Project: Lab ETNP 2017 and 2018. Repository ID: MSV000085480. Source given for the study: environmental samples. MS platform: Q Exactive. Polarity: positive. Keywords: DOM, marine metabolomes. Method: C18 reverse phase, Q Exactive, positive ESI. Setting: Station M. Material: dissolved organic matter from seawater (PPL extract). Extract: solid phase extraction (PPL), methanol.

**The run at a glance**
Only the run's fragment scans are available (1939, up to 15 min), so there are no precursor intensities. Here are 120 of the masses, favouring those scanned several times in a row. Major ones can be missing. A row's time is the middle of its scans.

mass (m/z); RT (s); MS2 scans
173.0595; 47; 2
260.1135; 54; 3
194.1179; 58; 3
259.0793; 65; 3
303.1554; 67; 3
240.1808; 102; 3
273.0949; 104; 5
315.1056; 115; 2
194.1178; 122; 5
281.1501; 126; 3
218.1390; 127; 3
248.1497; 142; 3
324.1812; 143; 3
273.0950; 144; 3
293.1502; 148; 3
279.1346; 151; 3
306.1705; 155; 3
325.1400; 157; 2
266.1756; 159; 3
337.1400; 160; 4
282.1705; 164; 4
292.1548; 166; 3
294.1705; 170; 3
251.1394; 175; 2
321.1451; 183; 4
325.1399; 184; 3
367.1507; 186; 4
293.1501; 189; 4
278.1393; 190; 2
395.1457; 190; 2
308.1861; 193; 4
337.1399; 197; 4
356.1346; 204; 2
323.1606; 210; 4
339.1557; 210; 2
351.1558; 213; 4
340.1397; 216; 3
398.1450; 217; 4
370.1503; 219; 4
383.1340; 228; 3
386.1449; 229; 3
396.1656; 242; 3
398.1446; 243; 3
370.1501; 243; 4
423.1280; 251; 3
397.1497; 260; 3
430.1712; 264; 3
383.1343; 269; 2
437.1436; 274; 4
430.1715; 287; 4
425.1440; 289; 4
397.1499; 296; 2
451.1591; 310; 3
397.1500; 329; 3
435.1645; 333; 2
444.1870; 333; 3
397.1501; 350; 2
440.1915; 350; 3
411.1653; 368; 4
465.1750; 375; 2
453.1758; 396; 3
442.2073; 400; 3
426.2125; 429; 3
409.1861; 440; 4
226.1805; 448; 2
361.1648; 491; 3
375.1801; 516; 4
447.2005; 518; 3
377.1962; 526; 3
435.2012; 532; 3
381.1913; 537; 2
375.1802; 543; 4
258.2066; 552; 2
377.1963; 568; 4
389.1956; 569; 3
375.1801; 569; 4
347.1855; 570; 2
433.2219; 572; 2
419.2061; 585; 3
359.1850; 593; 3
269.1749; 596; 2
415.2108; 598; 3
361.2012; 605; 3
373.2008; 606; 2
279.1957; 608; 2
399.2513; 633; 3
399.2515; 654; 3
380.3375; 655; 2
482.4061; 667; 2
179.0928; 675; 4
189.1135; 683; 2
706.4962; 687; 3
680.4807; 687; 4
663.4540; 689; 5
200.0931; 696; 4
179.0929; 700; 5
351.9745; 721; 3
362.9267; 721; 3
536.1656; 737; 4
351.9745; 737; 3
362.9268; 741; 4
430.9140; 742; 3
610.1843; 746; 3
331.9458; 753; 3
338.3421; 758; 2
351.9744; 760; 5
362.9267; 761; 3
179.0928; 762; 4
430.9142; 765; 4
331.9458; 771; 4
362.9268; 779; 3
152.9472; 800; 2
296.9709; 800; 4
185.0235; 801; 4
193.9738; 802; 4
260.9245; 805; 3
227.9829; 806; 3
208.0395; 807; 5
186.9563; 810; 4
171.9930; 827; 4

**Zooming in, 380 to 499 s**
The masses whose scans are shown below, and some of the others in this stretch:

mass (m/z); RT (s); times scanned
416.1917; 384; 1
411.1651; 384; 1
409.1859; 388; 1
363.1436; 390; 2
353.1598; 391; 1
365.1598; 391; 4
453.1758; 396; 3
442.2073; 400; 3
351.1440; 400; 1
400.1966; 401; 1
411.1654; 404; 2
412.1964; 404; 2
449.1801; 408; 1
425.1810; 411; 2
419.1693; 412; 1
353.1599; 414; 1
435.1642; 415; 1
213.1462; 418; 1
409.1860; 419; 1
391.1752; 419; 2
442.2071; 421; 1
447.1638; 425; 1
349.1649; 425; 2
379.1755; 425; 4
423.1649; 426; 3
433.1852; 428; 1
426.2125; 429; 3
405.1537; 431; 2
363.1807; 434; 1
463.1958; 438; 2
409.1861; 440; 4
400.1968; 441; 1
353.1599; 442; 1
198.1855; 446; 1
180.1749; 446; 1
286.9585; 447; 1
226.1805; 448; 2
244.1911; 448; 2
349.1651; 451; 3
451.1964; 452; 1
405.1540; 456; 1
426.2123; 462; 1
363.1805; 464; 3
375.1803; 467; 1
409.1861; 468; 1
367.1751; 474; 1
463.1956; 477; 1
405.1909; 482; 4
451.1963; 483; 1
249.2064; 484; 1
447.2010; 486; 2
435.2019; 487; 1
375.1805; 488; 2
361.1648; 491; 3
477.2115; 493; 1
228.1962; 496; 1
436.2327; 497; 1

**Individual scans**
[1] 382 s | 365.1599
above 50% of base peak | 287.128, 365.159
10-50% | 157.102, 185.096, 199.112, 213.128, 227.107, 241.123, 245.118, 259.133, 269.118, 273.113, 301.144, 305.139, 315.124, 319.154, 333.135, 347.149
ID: Ion formula C19H25O7+; adduct and structure open.
Assigned peaks: 365.159: C19H25O7+ (precursor); 347.149: C19H23O6+; 333.135: C18H21O6+; 319.154: C18H23O5+; 315.124: C18H19O5+; 305.139: C17H21O5+; 301.144: C18H21O4+; 287.128: C17H19O4+; 273.113: C16H17O4+; 269.118: C17H17O3+; 259.133: C16H19O3+; 245.118: C15H17O3+; 241.123: C16H17O2+; 227.107: C15H15O2+; 213.128: C15H17O+; 199.112: C14H15O+; 185.096: C13H13O+; 157.102: C12H13+

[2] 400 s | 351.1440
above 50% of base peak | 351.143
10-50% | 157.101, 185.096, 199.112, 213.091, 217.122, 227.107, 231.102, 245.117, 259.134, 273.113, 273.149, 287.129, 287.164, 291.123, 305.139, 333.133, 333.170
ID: Ion formula C18H23O7+; adduct and structure open.
Assigned peaks: 351.143: C18H23O7+ (precursor); 333.133: C18H21O6+; 305.139: C17H21O5+; 291.123: C16H19O5+; 287.129: C17H19O4+; 273.149: C17H21O3+; 273.113: C16H17O4+; 259.134: C16H19O3+; 245.117: C15H17O3+; 231.102: C14H15O3+; 227.107: C15H15O2+; 217.122: C14H17O2+; 213.091: C14H13O2+; 199.112: C14H15O+; 185.096: C13H13O+; 157.101: C12H13+

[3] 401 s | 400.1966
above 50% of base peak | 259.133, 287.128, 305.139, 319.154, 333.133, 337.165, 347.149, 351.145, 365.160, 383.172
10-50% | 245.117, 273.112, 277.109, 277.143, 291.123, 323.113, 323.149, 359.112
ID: Likely formula C19H26O8 ([M+NH4]+, ion C19H30NO8+).
Assigned peaks: 365.160: C19H25O7+; 351.145: C18H23O7+; 347.149: C19H23O6+; 337.165: C18H25O6+; 333.133: C18H21O6+; 323.149: C17H23O6+; 323.113: C16H19O7+; 319.154: C18H23O5+; 305.139: C17H21O5+; 291.123: C16H19O5+; 287.128: C17H19O4+; 277.143: C16H21O4+; 273.112: C16H17O4+; 259.133: C16H19O3+

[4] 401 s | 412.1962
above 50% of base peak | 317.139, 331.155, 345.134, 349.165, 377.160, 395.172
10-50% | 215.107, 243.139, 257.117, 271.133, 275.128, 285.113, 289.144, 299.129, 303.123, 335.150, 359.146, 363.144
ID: Likely formula C20H26O8 ([M+NH4]+, ion C20H30NO8+).
Assigned peaks: 395.172: C20H27O8+; 377.160: C20H25O7+; 363.144: C19H23O7+; 349.165: C19H25O6+; 345.134: C19H21O6+; 335.150: C18H23O6+; 331.155: C19H23O5+; 317.139: C18H21O5+; 303.123: C17H19O5+; 299.129: C18H19O4+; 289.144: C17H21O4+; 285.113: C17H17O4+; 275.128: C16H19O4+; 271.133: C17H19O3+; 243.139: C16H19O2+; 215.107: C14H15O2+

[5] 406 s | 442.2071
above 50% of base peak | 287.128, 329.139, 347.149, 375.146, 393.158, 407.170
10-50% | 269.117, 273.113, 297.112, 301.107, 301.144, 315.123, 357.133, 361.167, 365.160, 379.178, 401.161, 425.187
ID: Likely formula C21H28O9 ([M+NH4]+, ion C21H32NO9+).
Assigned peaks: 407.170: C21H27O8+; 375.146: C20H23O7+; 365.160: C19H25O7+; 357.133: C20H21O6+; 347.149: C19H23O6+; 329.139: C19H21O5+; 315.123: C18H19O5+; 301.144: C18H21O4+; 297.112: C18H17O4+

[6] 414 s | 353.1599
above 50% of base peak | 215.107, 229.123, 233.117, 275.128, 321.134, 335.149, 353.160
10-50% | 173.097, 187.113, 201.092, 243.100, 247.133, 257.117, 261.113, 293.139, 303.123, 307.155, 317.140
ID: Likely formula C18H24O7 ([M+H]+, ion C18H25O7+).
Assigned peaks: 353.160: C18H25O7+ (precursor); 335.149: C18H23O6+; 321.134: C17H21O6+; 317.140: C18H21O5+; 307.155: C17H23O5+; 303.123: C17H19O5+; 293.139: C16H21O5+; 275.128: C16H19O4+; 261.113: C15H17O4+; 257.117: C16H17O3+; 247.133: C15H19O3+; 233.117: C14H17O3+; 229.123: C15H17O2+; 215.107: C14H15O2+; 201.092: C13H13O2+; 187.113: C13H15O+; 173.097: C12H13O+

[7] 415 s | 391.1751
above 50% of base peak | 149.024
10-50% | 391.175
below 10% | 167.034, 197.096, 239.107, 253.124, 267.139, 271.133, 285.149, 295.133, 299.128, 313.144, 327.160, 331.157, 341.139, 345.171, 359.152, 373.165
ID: Ion formula C21H27O7+; adduct and structure open.
Assigned peaks: 391.175: C21H27O7+ (precursor); 373.165: C21H25O6+; 345.171: C20H25O5+; 341.139: C20H21O5+; 327.160: C20H23O4+; 313.144: C19H21O4+; 299.128: C18H19O4+; 295.133: C19H19O3+; 285.149: C18H21O3+; 271.133: C17H19O3+; 267.139: C18H19O2+; 253.124: C17H17O2+; 239.107: C16H15O2+; 197.096: C14H13O+; 167.034: C8H7O4+; 149.024: C8H5O3+

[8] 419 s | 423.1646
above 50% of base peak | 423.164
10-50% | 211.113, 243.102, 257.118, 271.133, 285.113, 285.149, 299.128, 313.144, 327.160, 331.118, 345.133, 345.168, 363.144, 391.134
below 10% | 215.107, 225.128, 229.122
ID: Likely formula C21H26O9 ([M+H]+, ion C21H27O9+).
Assigned peaks: 423.164: C21H27O9+ (precursor); 363.144: C19H23O7+; 345.133: C19H21O6+; 331.118: C18H19O6+; 327.160: C20H23O4+; 313.144: C19H21O4+; 299.128: C18H19O4+; 285.149: C18H21O3+; 285.113: C17H17O4+; 271.133: C17H19O3+; 257.118: C16H17O3+; 243.102: C15H15O3+; 229.122: C15H17O2+; 225.128: C16H17O+; 215.107: C14H15O2+; 211.113: C15H15O+

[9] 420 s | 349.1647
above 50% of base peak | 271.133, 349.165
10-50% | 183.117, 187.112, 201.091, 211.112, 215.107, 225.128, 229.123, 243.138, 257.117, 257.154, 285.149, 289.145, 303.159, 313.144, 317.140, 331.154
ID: Ion formula C19H25O6+; adduct and structure open.
Assigned peaks: 349.165: C19H25O6+ (precursor); 331.154: C19H23O5+; 317.140: C18H21O5+; 313.144: C19H21O4+; 303.159: C18H23O4+; 289.145: C17H21O4+; 285.149: C18H21O3+; 271.133: C17H19O3+; 257.154: C17H21O2+; 257.117: C16H17O3+; 243.138: C16H19O2+; 229.123: C15H17O2+; 225.128: C16H17O+; 215.107: C14H15O2+; 211.112: C15H15O+; 201.091: C13H13O2+; 187.112: C13H15O+; 183.117: C14H15+

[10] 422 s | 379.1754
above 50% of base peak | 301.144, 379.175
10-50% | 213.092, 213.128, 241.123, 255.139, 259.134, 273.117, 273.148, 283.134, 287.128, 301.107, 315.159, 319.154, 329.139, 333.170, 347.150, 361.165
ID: Likely formula C20H26O7 ([M+H]+, ion C20H27O7+).
Assigned peaks: 379.175: C20H27O7+ (precursor); 361.165: C20H25O6+; 347.150: C19H23O6+; 333.170: C19H25O5+; 329.139: C19H21O5+; 319.154: C18H23O5+; 315.159: C19H23O4+; 301.144: C18H21O4+; 301.107: C17H17O5+; 287.128: C17H19O4+; 283.134: C18H19O3+; 255.139: C17H19O2+; 241.123: C16H17O2+; 213.128: C15H17O+; 213.092: C14H13O2+

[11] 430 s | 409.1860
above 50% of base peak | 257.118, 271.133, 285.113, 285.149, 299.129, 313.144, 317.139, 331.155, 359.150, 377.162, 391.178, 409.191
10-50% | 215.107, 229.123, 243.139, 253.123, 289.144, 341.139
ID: Likely formula C21H28O8 ([M+H]+, ion C21H29O8+).
Assigned peaks: 409.191: C21H29O8+ (precursor); 359.150: C20H23O6+; 341.139: C20H21O5+; 331.155: C19H23O5+; 317.139: C18H21O5+; 313.144: C19H21O4+; 299.129: C18H19O4+; 289.144: C17H21O4+; 285.149: C18H21O3+; 271.133: C17H19O3+; 257.118: C16H17O3+; 243.139: C16H19O2+; 229.123: C15H17O2+; 215.107: C14H15O2+

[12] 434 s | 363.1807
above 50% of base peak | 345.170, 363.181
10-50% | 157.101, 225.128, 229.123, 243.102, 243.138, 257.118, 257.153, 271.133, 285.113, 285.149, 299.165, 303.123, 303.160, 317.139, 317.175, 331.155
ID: Ion formula C20H27O6+; adduct and structure open.
Assigned peaks: 363.181: C20H27O6+ (precursor); 345.170: C20H25O5+; 331.155: C19H23O5+; 317.175: C19H25O4+; 317.139: C18H21O5+; 303.160: C18H23O4+; 303.123: C17H19O5+; 299.165: C19H23O3+; 285.149: C18H21O3+; 285.113: C17H17O4+; 271.133: C17H19O3+; 257.153: C17H21O2+; 257.118: C16H17O3+; 243.138: C16H19O2+; 243.102: C15H15O3+; 229.123: C15H17O2+; 225.128: C16H17O+; 157.101: C12H13+

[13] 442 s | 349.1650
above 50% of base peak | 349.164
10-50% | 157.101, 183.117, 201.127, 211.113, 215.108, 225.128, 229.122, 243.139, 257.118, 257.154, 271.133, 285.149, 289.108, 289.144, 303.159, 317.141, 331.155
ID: Ion formula C19H25O6+; adduct and structure open.
Assigned peaks: 349.164: C19H25O6+ (precursor); 331.155: C19H23O5+; 303.159: C18H23O4+; 289.144: C17H21O4+; 289.108: C16H17O5+; 285.149: C18H21O3+; 271.133: C17H19O3+; 257.154: C17H21O2+; 257.118: C16H17O3+; 243.139: C16H19O2+; 229.122: C15H17O2+; 225.128: C16H17O+; 215.108: C14H15O2+; 211.113: C15H15O+; 201.127: C14H17O+; 183.117: C14H15+; 157.101: C12H13+

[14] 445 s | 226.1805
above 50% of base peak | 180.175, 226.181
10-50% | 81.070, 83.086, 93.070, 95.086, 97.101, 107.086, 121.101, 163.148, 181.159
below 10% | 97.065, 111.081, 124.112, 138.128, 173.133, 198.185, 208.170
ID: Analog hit: Brassylic acid | O=C(O)CCCCCCCCCCCC(=O)O | [M+H-H2O]+ | delta -0.9840 | +HN -O. That gives C13H24NO2+. Likely change: O replaced by NH (such as acid to amide). The scaffold is a hypothesis.
Assigned peaks: 226.181: C13H24NO2+ (precursor); 208.170: C13H22NO+; 181.159: C12H21O+; 180.175: C12H22N+; 173.133: C13H17+; 163.148: C12H19+; 138.128: C9H16N+; 124.112: C8H14N+; 121.101: C9H13+; 111.081: C7H11O+; 107.086: C8H11+; 97.101: C7H13+; 97.065: C6H9O+; 95.086: C7H11+; 93.070: C7H9+; 83.086: C6H11+; 81.070: C6H9+

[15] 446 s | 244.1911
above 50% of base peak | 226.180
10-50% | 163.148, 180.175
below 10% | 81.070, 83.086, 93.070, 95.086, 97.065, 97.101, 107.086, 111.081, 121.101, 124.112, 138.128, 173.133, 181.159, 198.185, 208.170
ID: Likely formula C13H25NO3 ([M+H]+, ion C13H26NO3+). Likely class: Fatty Acyls.
Assigned peaks: 226.180: C13H24NO2+; 208.170: C13H22NO+; 198.185: C12H24NO+; 181.159: C12H21O+; 180.175: C12H22N+; 173.133: C13H17+; 163.148: C12H19+; 121.101: C9H13+; 107.086: C8H11+; 97.101: C7H13+; 95.086: C7H11+; 83.086: C6H11+; 81.070: C6H9+
Structure candidates for C13H25NO3 [M+H]+, most likely first: 0.21 13-amino-13-oxotridecanoic acid, NC(=O)CCCCCCCCCCCC(=O)O (in silico); 0.79 not listed

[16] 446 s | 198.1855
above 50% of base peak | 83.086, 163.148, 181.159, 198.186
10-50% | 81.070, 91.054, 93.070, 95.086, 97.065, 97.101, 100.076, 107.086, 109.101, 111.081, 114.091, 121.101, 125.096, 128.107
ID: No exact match. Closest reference: 3-hydroxylauric acid, CCCCCCCCCC(O)CC(=O)O ([M+H-H2O]+ 199.1693), shifted by -0.9840 (+HN -O). Ion formula C12H24NO+. Most simply O replaced by NH (such as acid to amide), position undetermined. Treat the relationship as a lead only.
Assigned peaks: 198.186: C12H24NO+ (precursor); 181.159: C12H21O+; 163.148: C12H19+; 128.107: C7H14NO+; 125.096: C8H13O+; 121.101: C9H13+; 114.091: C6H12NO+; 111.081: C7H11O+; 109.101: C8H13+; 107.086: C8H11+; 100.076: C5H10NO+; 97.101: C7H13+; 97.065: C6H9O+; 95.086: C7H11+; 93.070: C7H9+; 83.086: C6H11+; 81.070: C6H9+

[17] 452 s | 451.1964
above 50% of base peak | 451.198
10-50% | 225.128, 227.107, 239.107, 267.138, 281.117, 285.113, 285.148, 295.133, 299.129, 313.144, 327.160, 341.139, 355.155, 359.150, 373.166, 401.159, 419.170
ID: Ion formula C23H31O9+; adduct and structure open.
Assigned peaks: 451.198: C23H31O9+ (precursor); 419.170: C22H27O8+; 401.159: C22H25O7+; 373.166: C21H25O6+; 359.150: C20H23O6+; 355.155: C21H23O5+; 341.139: C20H21O5+; 327.160: C20H23O4+; 313.144: C19H21O4+; 299.129: C18H19O4+; 285.148: C18H21O3+; 285.113: C17H17O4+; 267.138: C18H19O2+; 239.107: C16H15O2+; 227.107: C15H15O2+; 225.128: C16H17O+

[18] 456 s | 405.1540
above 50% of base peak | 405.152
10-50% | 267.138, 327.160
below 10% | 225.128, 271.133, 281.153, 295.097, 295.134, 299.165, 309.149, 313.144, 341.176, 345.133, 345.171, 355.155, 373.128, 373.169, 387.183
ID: Ion formula probably C21H25O8+. Possibly formed in the source.
Assigned peaks: 405.152: C21H25O8+ (precursor); 373.128: C20H21O7+; 345.133: C19H21O6+; 327.160: C20H23O4+; 313.144: C19H21O4+; 309.149: C20H21O3+; 299.165: C19H23O3+; 295.134: C19H19O3+; 295.097: C18H15O4+; 281.153: C19H21O2+; 271.133: C17H19O3+; 267.138: C18H19O2+; 225.128: C16H17O+

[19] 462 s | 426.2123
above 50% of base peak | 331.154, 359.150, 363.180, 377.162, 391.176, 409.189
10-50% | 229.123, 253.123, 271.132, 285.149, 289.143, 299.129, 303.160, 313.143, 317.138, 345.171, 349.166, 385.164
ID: Likely formula C21H28O8 ([M+NH4]+, ion C21H32NO8+).
Assigned peaks: 391.176: C21H27O7+; 363.180: C20H27O6+; 359.150: C20H23O6+; 349.166: C19H25O6+; 345.171: C20H25O5+; 331.154: C19H23O5+; 317.138: C18H21O5+; 313.143: C19H21O4+; 303.160: C18H23O4+; 299.129: C18H19O4+; 289.143: C17H21O4+; 285.149: C18H21O3+; 229.123: C15H17O2+

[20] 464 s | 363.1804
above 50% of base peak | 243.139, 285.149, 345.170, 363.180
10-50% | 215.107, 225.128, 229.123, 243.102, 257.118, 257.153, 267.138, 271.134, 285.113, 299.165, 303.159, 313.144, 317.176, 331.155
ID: Ion formula C20H27O6+; adduct and structure open.
Assigned peaks: 363.180: C20H27O6+ (precursor); 345.170: C20H25O5+; 331.155: C19H23O5+; 317.176: C19H25O4+; 313.144: C19H21O4+; 303.159: C18H23O4+; 299.165: C19H23O3+; 285.149: C18H21O3+; 285.113: C17H17O4+; 271.134: C17H19O3+; 267.138: C18H19O2+; 257.153: C17H21O2+; 257.118: C16H17O3+; 243.139: C16H19O2+; 243.102: C15H15O3+; 229.123: C15H17O2+; 225.128: C16H17O+; 215.107: C14H15O2+

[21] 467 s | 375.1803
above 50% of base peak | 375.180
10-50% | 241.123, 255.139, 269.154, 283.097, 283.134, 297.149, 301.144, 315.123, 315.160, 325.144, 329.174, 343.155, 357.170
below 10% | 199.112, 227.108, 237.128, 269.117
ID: Ion formula C21H27O6+; adduct and structure open.
Assigned peaks: 375.180: C21H27O6+ (precursor); 357.170: C21H25O5+; 343.155: C20H23O5+; 329.174: C20H25O4+; 325.144: C20H21O4+; 315.160: C19H23O4+; 315.123: C18H19O5+; 301.144: C18H21O4+; 297.149: C19H21O3+; 283.134: C18H19O3+; 269.154: C18H21O2+; 269.117: C17H17O3+; 255.139: C17H19O2+; 241.123: C16H17O2+; 237.128: C17H17O+; 227.108: C15H15O2+; 199.112: C14H15O+

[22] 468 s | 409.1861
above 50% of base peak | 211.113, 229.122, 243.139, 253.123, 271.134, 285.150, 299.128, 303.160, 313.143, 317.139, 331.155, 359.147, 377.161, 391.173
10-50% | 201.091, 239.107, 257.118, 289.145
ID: Likely formula C21H28O8 ([M+H]+, ion C21H29O8+).
Assigned peaks: 377.161: C20H25O7+; 331.155: C19H23O5+; 317.139: C18H21O5+; 313.143: C19H21O4+; 303.160: C18H23O4+; 299.128: C18H19O4+; 289.145: C17H21O4+; 285.150: C18H21O3+; 271.134: C17H19O3+; 257.118: C16H17O3+; 243.139: C16H19O2+; 229.122: C15H17O2+; 211.113: C15H15O+; 201.091: C13H13O2+

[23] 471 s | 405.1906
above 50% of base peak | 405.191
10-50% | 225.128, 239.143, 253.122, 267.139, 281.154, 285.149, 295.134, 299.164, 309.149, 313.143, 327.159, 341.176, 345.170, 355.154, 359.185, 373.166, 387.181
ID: Ion formula C22H29O7+; adduct and structure open.
Assigned peaks: 405.191: C22H29O7+ (precursor); 387.181: C22H27O6+; 373.166: C21H25O6+; 359.185: C21H27O5+; 355.154: C21H23O5+; 345.170: C20H25O5+; 341.176: C21H25O4+; 327.159: C20H23O4+; 313.143: C19H21O4+; 309.149: C20H21O3+; 299.164: C19H23O3+; 295.134: C19H19O3+; 285.149: C18H21O3+; 281.154: C19H21O2+; 267.139: C18H19O2+; 253.122: C17H17O2+; 239.143: C17H19O+; 225.128: C16H17O+

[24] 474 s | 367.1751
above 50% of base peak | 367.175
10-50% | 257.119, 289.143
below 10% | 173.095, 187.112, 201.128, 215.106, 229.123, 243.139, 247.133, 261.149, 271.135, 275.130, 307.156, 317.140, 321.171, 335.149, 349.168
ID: Likely formula C19H26O7 ([M+H]+, ion C19H27O7+).
Assigned peaks: 367.175: C19H27O7+ (precursor); 335.149: C18H23O6+; 289.143: C17H21O4+; 261.149: C16H21O3+; 247.133: C15H19O3+; 229.123: C15H17O2+; 215.106: C14H15O2+; 201.128: C14H17O+; 187.112: C13H15O+

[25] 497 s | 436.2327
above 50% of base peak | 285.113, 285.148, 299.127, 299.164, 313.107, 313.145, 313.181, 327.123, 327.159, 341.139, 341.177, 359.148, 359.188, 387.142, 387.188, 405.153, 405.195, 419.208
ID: Ion formula probably C23H34NO7+.
Assigned peaks: 419.208: C23H31O7+; 359.148: C20H23O6+; 341.139: C20H21O5+; 327.159: C20H23O4+; 313.181: C20H25O3+; 299.164: C19H23O3+; 285.148: C18H21O3+

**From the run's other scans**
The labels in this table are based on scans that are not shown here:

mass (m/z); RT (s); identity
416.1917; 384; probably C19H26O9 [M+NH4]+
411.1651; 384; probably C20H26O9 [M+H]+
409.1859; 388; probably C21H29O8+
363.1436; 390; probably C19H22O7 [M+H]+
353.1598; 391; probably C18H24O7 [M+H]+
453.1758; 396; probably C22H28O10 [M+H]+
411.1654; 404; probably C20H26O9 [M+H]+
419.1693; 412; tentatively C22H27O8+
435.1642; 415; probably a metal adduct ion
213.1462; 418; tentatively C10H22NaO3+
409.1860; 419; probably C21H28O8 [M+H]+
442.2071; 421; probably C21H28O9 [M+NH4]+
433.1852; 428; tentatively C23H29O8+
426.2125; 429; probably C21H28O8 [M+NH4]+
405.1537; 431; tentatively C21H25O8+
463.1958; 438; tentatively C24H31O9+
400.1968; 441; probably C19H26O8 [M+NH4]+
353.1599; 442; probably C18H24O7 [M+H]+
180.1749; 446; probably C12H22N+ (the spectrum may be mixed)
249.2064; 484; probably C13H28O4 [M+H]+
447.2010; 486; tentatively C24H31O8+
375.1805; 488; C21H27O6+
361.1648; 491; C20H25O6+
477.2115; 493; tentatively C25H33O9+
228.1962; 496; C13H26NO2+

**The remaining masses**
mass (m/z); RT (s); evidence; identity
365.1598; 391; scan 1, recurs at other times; C19H25O7+ (perhaps background, or a peak's tail)
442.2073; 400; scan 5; probably C21H28O9 [M+NH4]+
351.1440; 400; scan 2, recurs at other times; C18H23O7+ (perhaps background, or a peak's tail)
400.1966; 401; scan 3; probably C19H26O8 [M+NH4]+
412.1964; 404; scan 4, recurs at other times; probably C20H26O8 [M+NH4]+ (perhaps background, or a peak's tail)
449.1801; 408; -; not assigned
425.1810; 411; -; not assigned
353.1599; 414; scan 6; probably C18H24O7 [M+H]+
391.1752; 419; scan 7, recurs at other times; C21H27O7+ (perhaps background, or a peak's tail)
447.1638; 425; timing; probably [M+Na]+ of the molecule that gives 442.2071 (C21H28O9)
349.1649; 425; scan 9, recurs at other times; C19H25O6+ (perhaps background, or a peak's tail)
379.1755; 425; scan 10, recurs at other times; probably C20H26O7 [M+H]+ (perhaps background, or a peak's tail)
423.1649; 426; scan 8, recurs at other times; probably C21H26O9 [M+H]+ (perhaps background, or a peak's tail)
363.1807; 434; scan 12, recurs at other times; C20H27O6+ (perhaps background, or a peak's tail)
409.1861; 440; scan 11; probably C21H28O8 [M+H]+
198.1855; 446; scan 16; C12H24NO+
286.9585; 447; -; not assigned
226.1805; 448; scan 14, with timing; probably [M+H-H2O]+ of the molecule that gives 244.1911 (C13H25NO3)
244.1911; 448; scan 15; probably C13H25NO3 [M+H]+
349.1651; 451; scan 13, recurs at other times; C19H25O6+ (perhaps background, or a peak's tail)
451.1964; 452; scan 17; C23H31O9+
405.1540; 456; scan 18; tentatively C21H25O8+
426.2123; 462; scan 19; probably C21H28O8 [M+NH4]+
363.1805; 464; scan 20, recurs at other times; C20H27O6+ (perhaps background, or a peak's tail)
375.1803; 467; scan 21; C21H27O6+
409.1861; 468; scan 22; probably C21H28O8 [M+H]+
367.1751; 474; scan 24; probably C19H26O7 [M+H]+
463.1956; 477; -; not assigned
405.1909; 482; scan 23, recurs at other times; C22H29O7+ (perhaps background, or a peak's tail)
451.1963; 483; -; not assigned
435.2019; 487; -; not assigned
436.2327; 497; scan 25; tentatively C23H34NO7+

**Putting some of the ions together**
- At 421 s, 2 masses probably come from one molecule, C21H28O9: 442.2071 [M+NH4]+ and 447.1638 [M+Na]+.
- At 448 s, 2 masses probably come from one molecule, C13H25NO3: 244.1911 [M+H]+ and 226.1805 [M+H-H2O]+.